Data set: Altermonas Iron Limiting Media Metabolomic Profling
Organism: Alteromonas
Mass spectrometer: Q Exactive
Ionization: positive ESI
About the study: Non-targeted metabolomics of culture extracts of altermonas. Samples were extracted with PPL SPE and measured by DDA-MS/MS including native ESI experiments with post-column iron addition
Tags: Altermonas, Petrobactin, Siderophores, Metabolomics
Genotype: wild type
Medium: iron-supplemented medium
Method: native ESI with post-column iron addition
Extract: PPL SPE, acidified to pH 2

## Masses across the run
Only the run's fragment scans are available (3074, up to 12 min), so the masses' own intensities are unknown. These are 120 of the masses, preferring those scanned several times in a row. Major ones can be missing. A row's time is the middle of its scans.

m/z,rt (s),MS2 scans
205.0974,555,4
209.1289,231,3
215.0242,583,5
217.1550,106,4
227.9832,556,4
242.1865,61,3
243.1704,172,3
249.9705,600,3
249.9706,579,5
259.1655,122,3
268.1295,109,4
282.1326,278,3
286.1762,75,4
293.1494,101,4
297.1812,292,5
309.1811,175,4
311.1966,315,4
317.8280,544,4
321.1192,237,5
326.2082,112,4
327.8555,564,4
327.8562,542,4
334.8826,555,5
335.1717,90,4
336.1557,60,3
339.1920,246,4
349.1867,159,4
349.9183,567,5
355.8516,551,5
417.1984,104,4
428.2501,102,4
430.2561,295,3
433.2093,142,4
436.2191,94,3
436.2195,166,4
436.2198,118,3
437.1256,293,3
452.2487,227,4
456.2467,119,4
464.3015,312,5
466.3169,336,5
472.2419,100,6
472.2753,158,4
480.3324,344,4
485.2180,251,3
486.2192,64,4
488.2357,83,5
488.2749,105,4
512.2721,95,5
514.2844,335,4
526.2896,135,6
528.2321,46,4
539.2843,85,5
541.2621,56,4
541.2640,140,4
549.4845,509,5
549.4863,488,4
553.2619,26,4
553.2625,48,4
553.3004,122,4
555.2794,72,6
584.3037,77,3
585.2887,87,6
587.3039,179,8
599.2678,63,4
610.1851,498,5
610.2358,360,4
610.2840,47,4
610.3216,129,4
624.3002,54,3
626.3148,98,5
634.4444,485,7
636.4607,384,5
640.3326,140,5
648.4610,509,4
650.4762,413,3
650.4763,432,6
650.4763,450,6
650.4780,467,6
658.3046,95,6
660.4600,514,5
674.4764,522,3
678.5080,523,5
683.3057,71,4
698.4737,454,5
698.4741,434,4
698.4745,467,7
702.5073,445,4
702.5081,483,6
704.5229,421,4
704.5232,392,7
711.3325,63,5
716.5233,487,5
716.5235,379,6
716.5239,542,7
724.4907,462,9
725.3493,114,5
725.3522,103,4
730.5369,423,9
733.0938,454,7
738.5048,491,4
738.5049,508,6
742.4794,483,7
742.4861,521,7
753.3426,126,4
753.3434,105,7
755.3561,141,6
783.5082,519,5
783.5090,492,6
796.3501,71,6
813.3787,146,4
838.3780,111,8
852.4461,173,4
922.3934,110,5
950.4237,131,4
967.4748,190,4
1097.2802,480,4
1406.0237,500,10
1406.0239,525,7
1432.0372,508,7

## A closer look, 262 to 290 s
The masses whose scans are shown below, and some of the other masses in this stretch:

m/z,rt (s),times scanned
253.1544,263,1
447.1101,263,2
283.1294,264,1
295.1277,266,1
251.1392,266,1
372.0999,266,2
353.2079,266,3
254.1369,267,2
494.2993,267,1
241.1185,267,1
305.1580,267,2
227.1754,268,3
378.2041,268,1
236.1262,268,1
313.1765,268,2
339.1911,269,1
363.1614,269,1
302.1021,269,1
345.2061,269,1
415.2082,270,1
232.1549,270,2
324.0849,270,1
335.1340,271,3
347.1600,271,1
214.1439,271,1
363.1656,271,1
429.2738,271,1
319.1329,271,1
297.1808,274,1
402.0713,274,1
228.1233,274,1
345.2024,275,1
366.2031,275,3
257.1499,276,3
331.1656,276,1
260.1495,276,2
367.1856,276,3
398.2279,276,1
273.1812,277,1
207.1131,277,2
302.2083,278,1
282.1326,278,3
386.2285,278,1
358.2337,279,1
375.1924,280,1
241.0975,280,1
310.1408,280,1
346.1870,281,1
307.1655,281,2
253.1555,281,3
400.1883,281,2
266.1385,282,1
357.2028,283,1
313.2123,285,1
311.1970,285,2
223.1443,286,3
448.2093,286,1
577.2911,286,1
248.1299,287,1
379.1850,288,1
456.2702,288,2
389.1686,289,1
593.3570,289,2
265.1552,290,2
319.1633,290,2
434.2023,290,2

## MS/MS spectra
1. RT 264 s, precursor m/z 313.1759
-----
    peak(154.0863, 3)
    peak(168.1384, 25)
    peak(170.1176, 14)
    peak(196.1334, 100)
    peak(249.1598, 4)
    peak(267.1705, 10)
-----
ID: Ion C15H25N2O5+, likely [M+H]+ of C15H24N2O5; structure open. (p = 0.98).
Peaks: 267.1705 C14H23N2O3+ (loss of CH2O2); 249.1598 C14H21N2O2+ (loss of CH2O2 + H2O); 196.1334 C11H18NO2+ (loss of C4H7NO3); 170.1176 C9H16NO2+ (loss of C6H9NO3); 168.1384 C10H18NO+ (loss of C5H7NO4)

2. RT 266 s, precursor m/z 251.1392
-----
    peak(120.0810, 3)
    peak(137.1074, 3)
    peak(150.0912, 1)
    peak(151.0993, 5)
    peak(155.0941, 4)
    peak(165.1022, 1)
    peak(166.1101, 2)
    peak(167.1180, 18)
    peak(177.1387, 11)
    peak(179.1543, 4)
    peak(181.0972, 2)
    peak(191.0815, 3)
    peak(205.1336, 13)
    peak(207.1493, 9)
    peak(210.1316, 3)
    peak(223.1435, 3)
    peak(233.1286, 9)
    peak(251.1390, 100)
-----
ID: Ion C13H19N2O3+, likely [M+H]+ of C13H18N2O3; structure open. (p = 0.82).
Peaks: 251.1390 precursor; 233.1286 C13H17N2O2+ (loss of H2O); 223.1435 C12H19N2O2+ (loss of CO); 207.1493 C12H19N2O+ (loss of CO2); 205.1336 C12H17N2O+ (loss of CH2O2); 191.0815 C10H11N2O2+ (loss of C3H8O); 181.0972 C9H13N2O2+ (loss of C4H6O); 179.1543 C11H19N2+ (loss of C2O3); 177.1387 C11H17N2+ (loss of C2H2O3); 167.1180 C9H15N2O+ (loss of C4H4O2); 166.1101 C9H14N2O+•; 165.1022 C9H13N2O+ (loss of C4H6O2); 151.0993 C9H13NO+•; 150.0912 C9H12NO+ (loss of C4H7NO2); 137.1074 C8H13N2+ (loss of C5H6O3); 120.0810 C8H10N+ (loss of C5H9NO3)

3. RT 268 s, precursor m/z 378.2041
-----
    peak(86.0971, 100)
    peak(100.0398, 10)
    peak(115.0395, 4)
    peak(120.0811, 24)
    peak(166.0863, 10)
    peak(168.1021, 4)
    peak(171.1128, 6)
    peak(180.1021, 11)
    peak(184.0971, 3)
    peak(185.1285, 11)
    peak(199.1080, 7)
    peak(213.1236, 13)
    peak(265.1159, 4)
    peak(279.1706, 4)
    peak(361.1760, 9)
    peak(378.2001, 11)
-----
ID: Ion C19H28N3O5+, likely [M+H]+ of C19H27N3O5; structure open. (p = 0.96).
Peaks: 378.2001 precursor; 361.1760 C19H25N2O5+ (loss of NH3); 279.1706 C15H23N2O3+ (loss of C4H5NO2); 213.1236 C10H17N2O3+ (loss of C9H11NO2); 199.1080 C9H15N2O3+ (loss of C10H13NO2); 185.1285 C9H17N2O2+ (loss of C10H11NO3); 180.1021 C10H14NO2+ (loss of C9H14N2O3); 171.1128 C8H15N2O2+; 168.1021 C9H14NO2+; 166.0863 C9H12NO2+; 120.0811 C8H10N+; 100.0398 C4H6NO2+; 86.0971 C5H12N+

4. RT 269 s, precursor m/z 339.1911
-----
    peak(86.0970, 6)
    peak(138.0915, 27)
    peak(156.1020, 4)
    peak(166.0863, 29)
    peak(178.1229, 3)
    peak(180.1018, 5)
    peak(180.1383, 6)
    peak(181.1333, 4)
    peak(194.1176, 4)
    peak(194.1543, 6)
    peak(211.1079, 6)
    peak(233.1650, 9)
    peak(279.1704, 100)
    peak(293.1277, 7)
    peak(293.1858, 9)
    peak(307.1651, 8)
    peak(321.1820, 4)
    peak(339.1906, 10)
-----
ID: Ion C17H27N2O5+, likely [M+H]+ of C17H26N2O5; structure open. (p = 0.84).
Peaks: 339.1906 precursor; 321.1820 C17H25N2O4+ (loss of H2O); 307.1651 C16H23N2O4+ (loss of CH4O); 293.1858 C16H25N2O3+ (loss of CH2O2); 279.1704 C15H23N2O3+ (loss of C2H4O2); 233.1650 C14H21N2O+ (loss of C3H6O4); 211.1079 C10H15N2O3+ (loss of C7H12O2); 194.1543 C12H20NO+ (loss of C5H7NO4); 181.1333 C10H17N2O+ (loss of C7H10O4); 180.1383 C11H18NO+ (loss of C6H9NO4); 180.1018 C10H14NO2+ (loss of C7H13NO3); 166.0863 C9H12NO2+ (loss of C8H15NO3); 156.1020 C8H14NO2+ (loss of C9H13NO3); 138.0915 C8H12NO+; 86.0970 C5H12N+

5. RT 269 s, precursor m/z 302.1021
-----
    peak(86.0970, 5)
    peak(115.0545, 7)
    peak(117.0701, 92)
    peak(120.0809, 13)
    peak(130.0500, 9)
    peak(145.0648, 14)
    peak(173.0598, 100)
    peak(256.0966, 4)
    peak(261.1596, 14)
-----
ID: Ion C16H16NO5+, likely [M+H]+ of C16H15NO5; structure open. (p = 0.72).
Peaks: 173.0598 C11H9O2+ (loss of C5H7NO3); 145.0648 C10H9O+ (loss of C6H7NO4); 130.0500 C5H8NO3+ (loss of C11H8O2); 120.0809 C8H10N+ (loss of C8H6O5); 117.0701 C9H9+ (loss of C7H7NO5); 115.0545 C9H7+ (loss of C7H9NO5)

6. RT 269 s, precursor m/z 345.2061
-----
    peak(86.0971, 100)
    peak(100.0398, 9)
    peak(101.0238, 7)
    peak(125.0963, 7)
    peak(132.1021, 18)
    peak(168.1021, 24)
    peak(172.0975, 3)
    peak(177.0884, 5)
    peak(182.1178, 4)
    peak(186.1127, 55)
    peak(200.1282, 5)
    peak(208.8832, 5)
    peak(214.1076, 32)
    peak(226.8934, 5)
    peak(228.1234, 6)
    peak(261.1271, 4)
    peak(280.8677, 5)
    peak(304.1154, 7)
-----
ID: Small ions: 132.1021 C6H14NO2+, 125.0963 C8H13O+, 101.0238 C4H5O3+, 100.0398 C4H6NO2+, 86.0971 C5H12N+. Commonly read as 86.0971 (leucine or isoleucine immonium), though other structures fit. No formula scored well. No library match.

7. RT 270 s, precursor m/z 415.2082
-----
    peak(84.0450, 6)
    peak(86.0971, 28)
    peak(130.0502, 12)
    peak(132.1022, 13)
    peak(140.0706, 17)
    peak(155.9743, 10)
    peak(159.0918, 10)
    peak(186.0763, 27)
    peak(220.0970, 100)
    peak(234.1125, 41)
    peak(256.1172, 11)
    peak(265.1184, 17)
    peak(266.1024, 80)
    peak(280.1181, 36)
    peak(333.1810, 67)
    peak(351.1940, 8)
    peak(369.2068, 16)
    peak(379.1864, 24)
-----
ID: Mass differences fit 2 H2O to 379.1864. Formula candidates: C19H31N2O8+, score 0.86. Top candidate: [M+H]+ of C19H30N2O8. If C19H31N2O8+: assigned ions: 379.1864 C19H27N2O6+, 333.1810 C18H25N2O4+, 280.1181 C14H18NO5+, 266.1024 C13H16NO5+, 265.1184 C13H17N2O4+, 256.1172 C12H18NO5+, 234.1125 C13H16NO3+, 220.0970 C12H14NO3+, 186.0763 C8H12NO4+, 159.0918 C10H11N2+, 140.0706 C7H10NO2+, 132.1022 C6H14NO2+, 130.0502 C5H8NO3+, 86.0971 C5H12N+, 84.0450 C4H6NO+. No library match.

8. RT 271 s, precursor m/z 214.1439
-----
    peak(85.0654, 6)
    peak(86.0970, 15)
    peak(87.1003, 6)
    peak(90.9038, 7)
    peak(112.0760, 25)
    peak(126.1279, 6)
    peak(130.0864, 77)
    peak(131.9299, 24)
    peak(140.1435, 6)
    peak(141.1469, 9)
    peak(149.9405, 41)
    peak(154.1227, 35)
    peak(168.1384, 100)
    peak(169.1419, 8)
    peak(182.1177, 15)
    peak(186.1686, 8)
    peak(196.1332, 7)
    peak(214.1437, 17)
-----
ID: Ion C11H20NO3+, likely [M+H]+ of C11H19NO3; structure open. (p = 0.98).
Peaks: 214.1437 precursor; 196.1332 C11H18NO2+ (loss of H2O); 182.1177 C10H16NO2+ (loss of CH4O); 168.1384 C10H18NO+ (loss of CH2O2); 154.1227 C9H16NO+ (loss of C2H4O2); 140.1435 C9H18N+ (loss of C2H2O3); 130.0864 C6H12NO2+ (loss of C5H8O); 126.1279 C8H16N+ (loss of C3H4O3); 112.0760 C6H10NO+ (loss of C5H10O2); 86.0970 C5H12N+ (loss of C6H8O3); 85.0654 C5H9O+ (loss of C6H11NO2)

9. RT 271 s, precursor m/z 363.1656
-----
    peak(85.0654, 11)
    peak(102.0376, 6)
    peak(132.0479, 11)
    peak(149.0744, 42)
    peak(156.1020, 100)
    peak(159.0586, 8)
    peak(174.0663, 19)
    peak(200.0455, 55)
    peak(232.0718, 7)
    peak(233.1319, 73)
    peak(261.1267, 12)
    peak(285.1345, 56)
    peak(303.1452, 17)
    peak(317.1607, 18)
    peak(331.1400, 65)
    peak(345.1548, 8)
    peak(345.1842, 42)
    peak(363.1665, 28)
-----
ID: Mass differences fit CH4O to 331.1400, CH2O2 to 317.1607, C2H4O2 to 303.1452. Small ions: 156.1020 C8H14NO2+, 85.0654 C5H9O+. No formula scored well. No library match.

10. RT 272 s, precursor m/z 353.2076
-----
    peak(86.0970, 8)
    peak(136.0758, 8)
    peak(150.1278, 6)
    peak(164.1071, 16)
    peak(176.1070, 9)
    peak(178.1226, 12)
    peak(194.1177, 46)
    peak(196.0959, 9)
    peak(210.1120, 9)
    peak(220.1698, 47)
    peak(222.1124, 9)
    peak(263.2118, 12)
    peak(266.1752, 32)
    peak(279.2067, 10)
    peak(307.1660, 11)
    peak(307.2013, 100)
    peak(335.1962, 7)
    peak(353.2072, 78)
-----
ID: Ion C18H29N2O5+, likely [M+H]+ of C18H28N2O5; structure open. (p = 0.92). Class: Carboxylic acids and derivatives.
Peaks: 353.2072 precursor; 335.1962 C18H27N2O4+ (loss of H2O); 307.2013 C17H27N2O3+ (loss of CH2O2); 307.1660 C16H23N2O4+ (loss of C2H6O); 279.2067 C16H27N2O2+ (loss of C2H2O3); 266.1752 C15H24NO3+ (loss of C3H5NO2); 263.2118 C16H27N2O+ (loss of C2H2O4); 222.1124 C12H16NO3+ (loss of C6H13NO2); 220.1698 C14H22NO+ (loss of C4H7NO4); 210.1120 C11H16NO3+ (loss of C7H13NO2); 194.1177 C11H16NO2+ (loss of C7H13NO3); 178.1226 C11H16NO+ (loss of C7H13NO4); 176.1070 C11H14NO+ (loss of C7H15NO4); 164.1071 C10H14NO+ (loss of C8H15NO4); 150.1278 C10H16N+; 136.0758 C8H10NO+; 86.0970 C5H12N+

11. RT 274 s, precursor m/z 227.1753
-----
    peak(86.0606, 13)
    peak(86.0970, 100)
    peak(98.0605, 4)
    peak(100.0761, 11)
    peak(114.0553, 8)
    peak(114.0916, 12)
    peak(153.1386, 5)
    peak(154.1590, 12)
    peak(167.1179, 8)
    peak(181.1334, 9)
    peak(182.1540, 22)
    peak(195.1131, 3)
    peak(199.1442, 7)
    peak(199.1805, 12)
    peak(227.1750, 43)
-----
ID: Composition C12H23N2O2+; not identified further. (p = 1.00).
Peaks: 227.1750 precursor; 199.1805 C11H23N2O+ (loss of CO); 199.1442 C10H19N2O2+ (loss of C2H4); 182.1540 C11H20NO+ (loss of CH3NO); 181.1334 C10H17N2O+ (loss of C2H6O); 167.1179 C9H15N2O+ (loss of C3H8O); 154.1590 C10H20N+ (loss of C2H3NO2); 153.1386 C9H17N2+ (loss of C3H6O2); 114.0916 C6H12NO+ (loss of C6H11NO); 114.0553 C5H8NO2+ (loss of C7H15N); 100.0761 C5H10NO+ (loss of C7H13NO); 86.0970 C5H12N+ (loss of C7H11NO2); 86.0606 C4H8NO+ (loss of C8H15NO)

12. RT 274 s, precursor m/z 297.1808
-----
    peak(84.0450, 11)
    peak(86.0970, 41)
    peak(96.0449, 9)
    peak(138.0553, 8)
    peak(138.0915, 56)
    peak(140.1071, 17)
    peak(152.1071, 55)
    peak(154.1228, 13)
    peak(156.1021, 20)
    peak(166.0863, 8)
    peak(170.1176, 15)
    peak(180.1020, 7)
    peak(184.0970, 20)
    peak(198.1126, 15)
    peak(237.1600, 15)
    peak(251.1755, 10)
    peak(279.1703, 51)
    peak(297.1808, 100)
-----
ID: Composition C15H25N2O4+; not identified further. (p = 0.99).
Peaks: 297.1808 precursor; 279.1703 C15H23N2O3+ (loss of H2O); 251.1755 C14H23N2O2+ (loss of CH2O2); 237.1600 C13H21N2O2+ (loss of C2H4O2); 198.1126 C10H16NO3+ (loss of C5H9NO); 184.0970 C9H14NO3+ (loss of C6H11NO); 180.1020 C10H14NO2+ (loss of C5H11NO2); 170.1176 C9H16NO2+ (loss of C6H9NO2); 166.0863 C9H12NO2+ (loss of C6H13NO2); 156.1021 C8H14NO2+ (loss of C7H11NO2); 154.1228 C9H16NO+ (loss of C6H9NO3); 152.1071 C9H14NO+ (loss of C6H11NO3); 140.1071 C8H14NO+ (loss of C7H11NO3); 138.0915 C8H12NO+ (loss of C7H13NO3); 138.0553 C7H8NO2+ (loss of C8H17NO2); 96.0449 C5H6NO+; 86.0970 C5H12N+; 84.0450 C4H6NO+

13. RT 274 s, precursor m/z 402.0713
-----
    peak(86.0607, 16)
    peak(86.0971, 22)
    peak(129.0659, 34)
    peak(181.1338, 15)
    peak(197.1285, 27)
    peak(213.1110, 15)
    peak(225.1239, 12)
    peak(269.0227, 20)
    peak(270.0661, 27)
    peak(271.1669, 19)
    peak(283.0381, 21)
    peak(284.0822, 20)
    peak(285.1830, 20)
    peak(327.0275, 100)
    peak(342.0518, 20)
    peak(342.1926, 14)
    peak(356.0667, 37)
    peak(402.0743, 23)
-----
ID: Mass differences fit CH2O2 to 356.0667. Small ions: 129.0659 C5H9N2O2+, 86.0971 C5H12N+, 86.0607 C4H8NO+. Commonly read as 86.0971 (leucine or isoleucine immonium), though other structures fit. No formula scored well. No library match.

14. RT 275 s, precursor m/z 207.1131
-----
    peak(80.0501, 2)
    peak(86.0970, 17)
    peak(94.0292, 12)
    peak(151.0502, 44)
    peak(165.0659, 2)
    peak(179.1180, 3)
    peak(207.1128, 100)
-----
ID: Composition C11H15N2O2+; not identified further. (p = 0.99).
Peaks: 207.1128 precursor; 179.1180 C10H15N2O+ (loss of CO); 151.0502 C7H7N2O2+ (loss of C4H8); 94.0292 C5H4NO+ (loss of C6H11NO); 86.0970 C5H12N+ (loss of C6H3NO2); 80.0501 C5H6N+ (loss of C6H9NO2)

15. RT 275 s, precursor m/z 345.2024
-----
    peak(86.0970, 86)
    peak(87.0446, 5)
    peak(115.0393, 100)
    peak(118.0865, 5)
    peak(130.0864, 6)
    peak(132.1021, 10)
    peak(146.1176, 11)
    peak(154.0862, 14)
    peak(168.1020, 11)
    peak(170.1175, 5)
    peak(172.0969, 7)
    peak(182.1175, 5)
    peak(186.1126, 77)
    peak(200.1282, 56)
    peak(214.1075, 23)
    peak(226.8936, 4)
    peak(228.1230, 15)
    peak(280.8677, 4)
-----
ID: Ion C16H29N2O6+, likely [M+H]+ of C16H28N2O6; structure open. (p = 1.00).
Peaks: 228.1230 C11H18NO4+ (loss of C5H11NO2); 214.1075 C10H16NO4+ (loss of C6H13NO2); 200.1282 C10H18NO3+ (loss of C6H11NO3); 186.1126 C9H16NO3+ (loss of C7H13NO3); 182.1175 C10H16NO2+ (loss of C6H13NO4); 172.0969 C8H14NO3+ (loss of C8H15NO3); 170.1175 C9H16NO2+ (loss of C7H13NO4); 168.1020 C9H14NO2+ (loss of C7H15NO4); 154.0862 C8H12NO2+ (loss of C8H17NO4); 146.1176 C7H16NO2+ (loss of C9H13NO4); 132.1021 C6H14NO2+; 130.0864 C6H12NO2+; 118.0865 C5H12NO2+; 115.0393 C5H7O3+; 87.0446 C4H7O2+; 86.0970 C5H12N+

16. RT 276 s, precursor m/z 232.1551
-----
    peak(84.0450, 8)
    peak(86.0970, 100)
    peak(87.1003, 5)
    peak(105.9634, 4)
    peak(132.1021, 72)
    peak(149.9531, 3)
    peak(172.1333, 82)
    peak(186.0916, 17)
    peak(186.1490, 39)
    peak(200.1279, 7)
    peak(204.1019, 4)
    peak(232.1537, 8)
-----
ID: Composition C11H22NO4+; not identified further. (p = 1.00).
Peaks: 232.1537 precursor; 200.1279 C10H18NO3+ (loss of CH4O); 186.1490 C10H20NO2+ (loss of CH2O2); 172.1333 C9H18NO2+ (loss of C2H4O2); 132.1021 C6H14NO2+ (loss of C5H8O2); 86.0970 C5H12N+ (loss of C6H10O4); 84.0450 C4H6NO+ (loss of C7H16O3)

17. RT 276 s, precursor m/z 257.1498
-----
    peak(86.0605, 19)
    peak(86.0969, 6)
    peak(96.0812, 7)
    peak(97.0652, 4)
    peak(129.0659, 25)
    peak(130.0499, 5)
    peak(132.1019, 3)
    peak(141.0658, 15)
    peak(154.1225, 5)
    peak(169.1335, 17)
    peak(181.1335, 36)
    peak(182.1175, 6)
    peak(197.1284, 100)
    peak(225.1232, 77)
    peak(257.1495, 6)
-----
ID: Composition C12H21N2O4+; not identified further. (p = 0.97).
Peaks: 257.1495 precursor; 225.1232 C11H17N2O3+ (loss of CH4O); 197.1284 C10H17N2O2+ (loss of C2H4O2); 182.1175 C10H16NO2+ (loss of C2H5NO2); 181.1335 C10H17N2O+ (loss of C2H4O3); 169.1335 C9H17N2O+ (loss of C3H4O3); 154.1225 C9H16NO+ (loss of C3H5NO3); 141.0658 C6H9N2O2+ (loss of C6H12O2); 130.0499 C5H8NO3+ (loss of C7H13NO); 129.0659 C5H9N2O2+ (loss of C7H12O2); 97.0652 C6H9O+ (loss of C6H12N2O3); 96.0812 C6H10N+ (loss of C6H11NO4); 86.0969 C5H12N+ (loss of C7H9NO4); 86.0605 C4H8NO+ (loss of C8H13NO3)

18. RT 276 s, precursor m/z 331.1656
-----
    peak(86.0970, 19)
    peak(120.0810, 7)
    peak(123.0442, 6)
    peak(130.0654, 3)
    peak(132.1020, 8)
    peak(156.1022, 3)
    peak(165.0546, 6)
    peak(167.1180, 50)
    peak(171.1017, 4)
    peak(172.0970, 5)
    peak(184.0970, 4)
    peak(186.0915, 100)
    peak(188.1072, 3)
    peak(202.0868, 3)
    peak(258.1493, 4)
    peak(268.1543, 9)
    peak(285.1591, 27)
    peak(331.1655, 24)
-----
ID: Ion C18H23N2O4+, likely [M+H]+ of C18H22N2O4; structure open. (p = 0.72).
Peaks: 331.1655 precursor; 285.1591 C17H21N2O2+ (loss of CH2O2); 258.1493 C16H20NO2+ (loss of C2H3NO2); 186.0915 C12H12NO+ (loss of C6H11NO3); 184.0970 C9H14NO3+ (loss of C9H9NO); 172.0970 C8H14NO3+ (loss of C10H9NO); 171.1017 C9H15O3+ (loss of C9H8N2O); 167.1180 C9H15N2O+ (loss of C9H8O3); 165.0546 C9H9O3+ (loss of C9H14N2O); 132.1020 C6H14NO2+ (loss of C12H9NO2); 123.0442 C7H7O2+; 120.0810 C8H10N+; 86.0970 C5H12N+

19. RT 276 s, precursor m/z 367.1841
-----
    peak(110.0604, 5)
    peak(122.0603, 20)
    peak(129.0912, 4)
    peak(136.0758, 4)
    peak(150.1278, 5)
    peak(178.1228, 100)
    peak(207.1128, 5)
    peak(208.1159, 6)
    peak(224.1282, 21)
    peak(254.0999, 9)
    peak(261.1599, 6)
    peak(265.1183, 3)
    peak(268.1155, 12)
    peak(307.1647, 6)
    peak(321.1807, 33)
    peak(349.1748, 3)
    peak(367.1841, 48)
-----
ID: Appears at about the same time as scan 15, and together they fit one molecule, C16H28N2O6, as [M+H]+ there and [M+Na]+ here. So this ion is probably C16H28N2NaO6+.
Peaks: 367.1841 precursor; 307.1647 C16H23N2O4+; 268.1155 C11H19NNaO5+ (loss of C5H9NO); 261.1599 C15H21N2O2+; 254.0999 C10H17NNaO5+ (loss of C6H11NO); 224.1282 C12H18NO3+ (loss of C4H10NNaO3); 207.1128 C11H15N2O2+; 178.1228 C11H16NO+ (loss of C5H12NNaO5); 150.1278 C10H16N+; 129.0912 C7H13O2+; 122.0603 C7H8NO+; 110.0604 C6H8NO+

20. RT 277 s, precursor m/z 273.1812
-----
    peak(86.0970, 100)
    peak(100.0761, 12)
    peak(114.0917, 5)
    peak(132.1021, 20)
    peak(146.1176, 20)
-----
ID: Ion C13H25N2O4+, likely [M+H]+ of C13H24N2O4; structure open. (p = 0.96).
Peaks: 146.1176 C7H16NO2+ (loss of C6H9NO2); 132.1021 C6H14NO2+ (loss of C7H11NO2); 114.0917 C6H12NO+ (loss of C7H13NO3); 100.0761 C5H10NO+ (loss of C8H15NO3); 86.0970 C5H12N+ (loss of C8H13NO4)

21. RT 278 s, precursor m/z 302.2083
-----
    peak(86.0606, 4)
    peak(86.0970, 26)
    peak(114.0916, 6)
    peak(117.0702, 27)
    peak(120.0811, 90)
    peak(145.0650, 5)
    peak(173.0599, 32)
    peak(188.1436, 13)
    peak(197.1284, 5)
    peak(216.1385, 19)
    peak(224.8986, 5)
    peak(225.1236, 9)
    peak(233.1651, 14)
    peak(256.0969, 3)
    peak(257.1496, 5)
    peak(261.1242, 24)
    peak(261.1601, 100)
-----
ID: Best ion formula, uncertain: C14H28N3O4+. This spectrum alone may not be enough to confirm it.

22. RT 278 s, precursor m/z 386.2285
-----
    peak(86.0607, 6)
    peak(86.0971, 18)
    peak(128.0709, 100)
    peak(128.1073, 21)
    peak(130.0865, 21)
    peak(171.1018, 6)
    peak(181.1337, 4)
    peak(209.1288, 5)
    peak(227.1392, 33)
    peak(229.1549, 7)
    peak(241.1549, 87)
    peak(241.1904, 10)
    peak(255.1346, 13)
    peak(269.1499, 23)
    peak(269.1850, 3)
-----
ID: Ion C18H32N3O6+, likely [M+H]+ of C18H31N3O6; structure open. (p = 1.00).
Peaks: 269.1499 C13H21N2O4+ (loss of C5H11NO2); 255.1346 C12H19N2O4+ (loss of C6H13NO2); 241.1904 C13H25N2O2+ (loss of C5H7NO4); 241.1549 C12H21N2O3+ (loss of C6H11NO3); 229.1549 C11H21N2O3+ (loss of C7H11NO3); 227.1392 C11H19N2O3+ (loss of C7H13NO3); 209.1288 C11H17N2O2+ (loss of C7H15NO4); 171.1018 C9H15O3+; 130.0865 C6H12NO2+; 128.1073 C7H14NO+; 128.0709 C6H10NO2+; 86.0971 C5H12N+; 86.0607 C4H8NO+

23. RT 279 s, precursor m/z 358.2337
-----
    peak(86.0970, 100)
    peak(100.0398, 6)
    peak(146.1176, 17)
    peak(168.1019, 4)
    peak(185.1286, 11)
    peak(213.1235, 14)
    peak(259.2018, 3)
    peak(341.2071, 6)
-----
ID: Best ion formula, uncertain: C17H32N3O5+. (p = 0.65).
Peaks: 341.2071 C17H29N2O5+ (loss of NH3); 213.1235 C10H17N2O3+ (loss of C7H15NO2); 185.1286 C9H17N2O2+ (loss of C8H15NO3); 146.1176 C7H16NO2+; 100.0398 C4H6NO2+; 86.0970 C5H12N+

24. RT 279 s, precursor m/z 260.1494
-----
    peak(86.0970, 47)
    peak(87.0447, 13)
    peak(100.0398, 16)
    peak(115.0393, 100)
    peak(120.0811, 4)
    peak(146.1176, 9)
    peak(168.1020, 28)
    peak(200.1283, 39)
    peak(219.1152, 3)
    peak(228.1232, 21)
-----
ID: Composition C12H22NO5+; not identified further. (p = 1.00). Class: Carboxylic acids and derivatives.
Peaks: 228.1232 C11H18NO4+ (loss of CH4O); 200.1283 C10H18NO3+ (loss of C2H4O2); 168.1020 C9H14NO2+ (loss of C3H8O3); 146.1176 C7H16NO2+ (loss of C5H6O3); 120.0811 C8H10N+; 115.0393 C5H7O3+ (loss of C7H15NO2); 100.0398 C4H6NO2+ (loss of C8H16O3); 87.0447 C4H7O2+ (loss of C8H15NO3); 86.0970 C5H12N+ (loss of C7H10O5)

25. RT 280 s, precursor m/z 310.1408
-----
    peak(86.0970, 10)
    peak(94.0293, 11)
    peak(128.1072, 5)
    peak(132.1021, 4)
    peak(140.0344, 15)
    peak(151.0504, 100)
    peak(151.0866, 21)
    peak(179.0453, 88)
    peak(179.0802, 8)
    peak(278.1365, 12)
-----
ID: Ion C14H20N3O5+, likely [M+H]+ of C14H19N3O5; structure open. (p = 0.98). Class: Carboxylic acids and derivatives.
Peaks: 179.0453 C8H7N2O3+ (loss of C6H13NO2); 151.0866 C8H11N2O+ (loss of C6H9NO4); 151.0504 C7H7N2O2+ (loss of C7H13NO3); 140.0344 C6H6NO3+ (loss of C8H14N2O2); 128.1072 C7H14NO+ (loss of C7H6N2O4); 94.0293 C5H4NO+; 86.0970 C5H12N+
Candidates for C14H19N3O5 [M+H]+, with the chance of each: CC(C)CC(NC(=O)CNC(=O)c1ncccc1O)C(=O)O (in silico) 17%; CC(C)CC(NC(=O)CNC(=O)c1cccc(=O)[nH]1)C(=O)O (in silico) 3%; none of these 80%

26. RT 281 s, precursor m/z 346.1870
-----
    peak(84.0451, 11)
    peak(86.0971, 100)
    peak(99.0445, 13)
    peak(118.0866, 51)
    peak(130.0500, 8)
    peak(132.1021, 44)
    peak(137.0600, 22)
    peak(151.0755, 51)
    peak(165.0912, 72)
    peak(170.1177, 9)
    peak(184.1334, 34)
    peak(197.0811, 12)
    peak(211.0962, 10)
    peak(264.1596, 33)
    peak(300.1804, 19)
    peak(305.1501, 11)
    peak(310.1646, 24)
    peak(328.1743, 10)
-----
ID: Ion C16H28NO7+, likely [M+H]+ of C16H27NO7; structure open. (p = 0.85).
Peaks: 328.1743 C16H26NO6+ (loss of H2O); 310.1646 C16H24NO5+ (loss of 2 H2O); 300.1804 C15H26NO5+ (loss of CH2O2); 264.1596 C15H22NO3+; 211.0962 C11H15O4+ (loss of C5H13NO3); 197.0811 C10H13O4+ (loss of C6H15NO3); 184.1334 C10H18NO2+ (loss of C6H10O5); 170.1177 C9H16NO2+ (loss of C7H12O5); 165.0912 C10H13O2+ (loss of C6H15NO5); 151.0755 C9H11O2+ (loss of C7H17NO5); 137.0600 C8H9O2+; 132.1021 C6H14NO2+; 130.0500 C5H8NO3+; 118.0866 C5H12NO2+; 99.0445 C5H7O2+; 86.0971 C5H12N+; 84.0451 C4H6NO+

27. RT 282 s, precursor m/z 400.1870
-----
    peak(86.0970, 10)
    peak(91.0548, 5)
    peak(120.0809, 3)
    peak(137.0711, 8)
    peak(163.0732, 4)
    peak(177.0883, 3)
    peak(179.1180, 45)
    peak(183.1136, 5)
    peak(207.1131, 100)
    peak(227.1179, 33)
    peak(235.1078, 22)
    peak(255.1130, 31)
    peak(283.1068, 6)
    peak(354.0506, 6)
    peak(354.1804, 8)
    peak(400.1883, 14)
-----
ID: Best ion formula, uncertain: C21H26N3O5+. (p = 0.83).
Peaks: 400.1883 precursor; 354.1804 C20H24N3O3+ (loss of CH2O2); 283.1068 C16H15N2O3+ (loss of C5H11NO2); 255.1130 C15H15N2O2+ (loss of C6H11NO3); 235.1078 C12H15N2O3+ (loss of C9H11NO2); 227.1179 C14H15N2O+ (loss of C7H11NO4); 207.1131 C11H15N2O2+ (loss of C10H11NO3); 183.1136 C9H15N2O2+; 179.1180 C10H15N2O+; 137.0711 C7H9N2O+; 91.0548 C7H7+; 86.0970 C5H12N+

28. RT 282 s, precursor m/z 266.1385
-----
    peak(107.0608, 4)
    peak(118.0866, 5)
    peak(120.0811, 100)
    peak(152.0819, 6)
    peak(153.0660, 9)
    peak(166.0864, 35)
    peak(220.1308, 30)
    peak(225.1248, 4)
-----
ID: Composition C14H20NO4+; not identified further. (p = 1.00).
Peaks: 166.0864 C9H12NO2+ (loss of C5H8O2); 120.0811 C8H10N+ (loss of C6H10O4); 118.0866 C5H12NO2+ (loss of C9H8O2)

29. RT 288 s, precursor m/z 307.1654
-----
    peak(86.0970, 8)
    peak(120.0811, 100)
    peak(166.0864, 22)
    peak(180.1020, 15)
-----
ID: Ion C16H23N2O4+, likely [M+H]+ of C16H22N2O4; structure open. (p = 0.90). Class: Carboxylic acids and derivatives.
Peaks: 180.1020 C10H14NO2+ (loss of C6H9NO2); 166.0864 C9H12NO2+ (loss of C7H11NO2); 120.0811 C8H10N+ (loss of C8H13NO4); 86.0970 C5H12N+

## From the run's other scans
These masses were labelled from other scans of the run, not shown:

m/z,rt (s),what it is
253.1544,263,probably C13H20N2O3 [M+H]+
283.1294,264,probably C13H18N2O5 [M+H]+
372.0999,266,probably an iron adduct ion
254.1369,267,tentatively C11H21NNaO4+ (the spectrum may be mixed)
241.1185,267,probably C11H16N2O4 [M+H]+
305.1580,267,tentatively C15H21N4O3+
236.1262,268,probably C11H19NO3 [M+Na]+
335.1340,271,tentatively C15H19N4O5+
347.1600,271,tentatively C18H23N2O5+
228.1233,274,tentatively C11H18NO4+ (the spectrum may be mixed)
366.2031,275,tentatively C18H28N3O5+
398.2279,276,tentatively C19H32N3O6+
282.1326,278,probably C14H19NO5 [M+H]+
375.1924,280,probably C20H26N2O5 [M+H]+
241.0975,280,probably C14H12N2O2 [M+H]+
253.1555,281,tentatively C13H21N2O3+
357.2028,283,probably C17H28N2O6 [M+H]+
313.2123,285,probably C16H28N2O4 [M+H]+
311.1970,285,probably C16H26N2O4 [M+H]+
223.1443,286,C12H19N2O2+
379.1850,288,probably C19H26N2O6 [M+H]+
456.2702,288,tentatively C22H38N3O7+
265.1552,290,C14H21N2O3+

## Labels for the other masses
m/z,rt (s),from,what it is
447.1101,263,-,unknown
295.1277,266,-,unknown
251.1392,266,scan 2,probably C13H18N2O3 [M+H]+
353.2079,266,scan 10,probably C18H28N2O5 [M+H]+
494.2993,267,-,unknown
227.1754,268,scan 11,C12H23N2O2+
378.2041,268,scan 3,probably C19H27N3O5 [M+H]+
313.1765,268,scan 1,probably C15H24N2O5 [M+H]+
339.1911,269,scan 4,probably C17H26N2O5 [M+H]+
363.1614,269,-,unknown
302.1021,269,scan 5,probably C16H15NO5 [M+H]+
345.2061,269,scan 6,unknown
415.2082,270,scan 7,unknown
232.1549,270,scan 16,C11H22NO4+
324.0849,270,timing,probably [M+Na]+ of the molecule that gives 302.1021 (C16H15NO5)
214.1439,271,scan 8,probably C11H19NO3 [M+H]+
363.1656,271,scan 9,unknown
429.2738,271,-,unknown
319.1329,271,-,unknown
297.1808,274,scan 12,C15H25N2O4+
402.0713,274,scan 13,unknown
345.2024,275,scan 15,probably C16H28N2O6 [M+H]+
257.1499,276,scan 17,C12H21N2O4+
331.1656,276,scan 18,probably C18H22N2O4 [M+H]+
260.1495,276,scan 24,C12H22NO5+
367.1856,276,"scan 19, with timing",probably [M+Na]+ of the molecule that gives 345.2024 (C16H28N2O6)
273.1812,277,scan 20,probably C13H24N2O4 [M+H]+
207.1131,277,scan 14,C11H15N2O2+
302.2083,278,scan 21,tentatively C14H28N3O4+
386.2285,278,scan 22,probably C18H31N3O6 [M+H]+
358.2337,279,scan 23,tentatively C17H32N3O5+
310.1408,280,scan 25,probably C14H19N3O5 [M+H]+
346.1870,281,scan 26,probably C16H27NO7 [M+H]+
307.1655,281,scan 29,probably C16H22N2O4 [M+H]+
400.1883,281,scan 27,tentatively C21H26N3O5+
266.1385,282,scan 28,C14H20NO4+
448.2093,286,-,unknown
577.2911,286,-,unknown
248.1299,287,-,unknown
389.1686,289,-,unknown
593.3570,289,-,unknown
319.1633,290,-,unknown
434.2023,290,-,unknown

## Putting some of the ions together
- At 269 s, 2 masses probably come from one molecule, C16H15NO5: 302.1021 [M+H]+ and 324.0849 [M+Na]+.
- At 275 s, 2 masses probably come from one molecule, C16H28N2O6: 345.2024 [M+H]+ and 367.1856 [M+Na]+.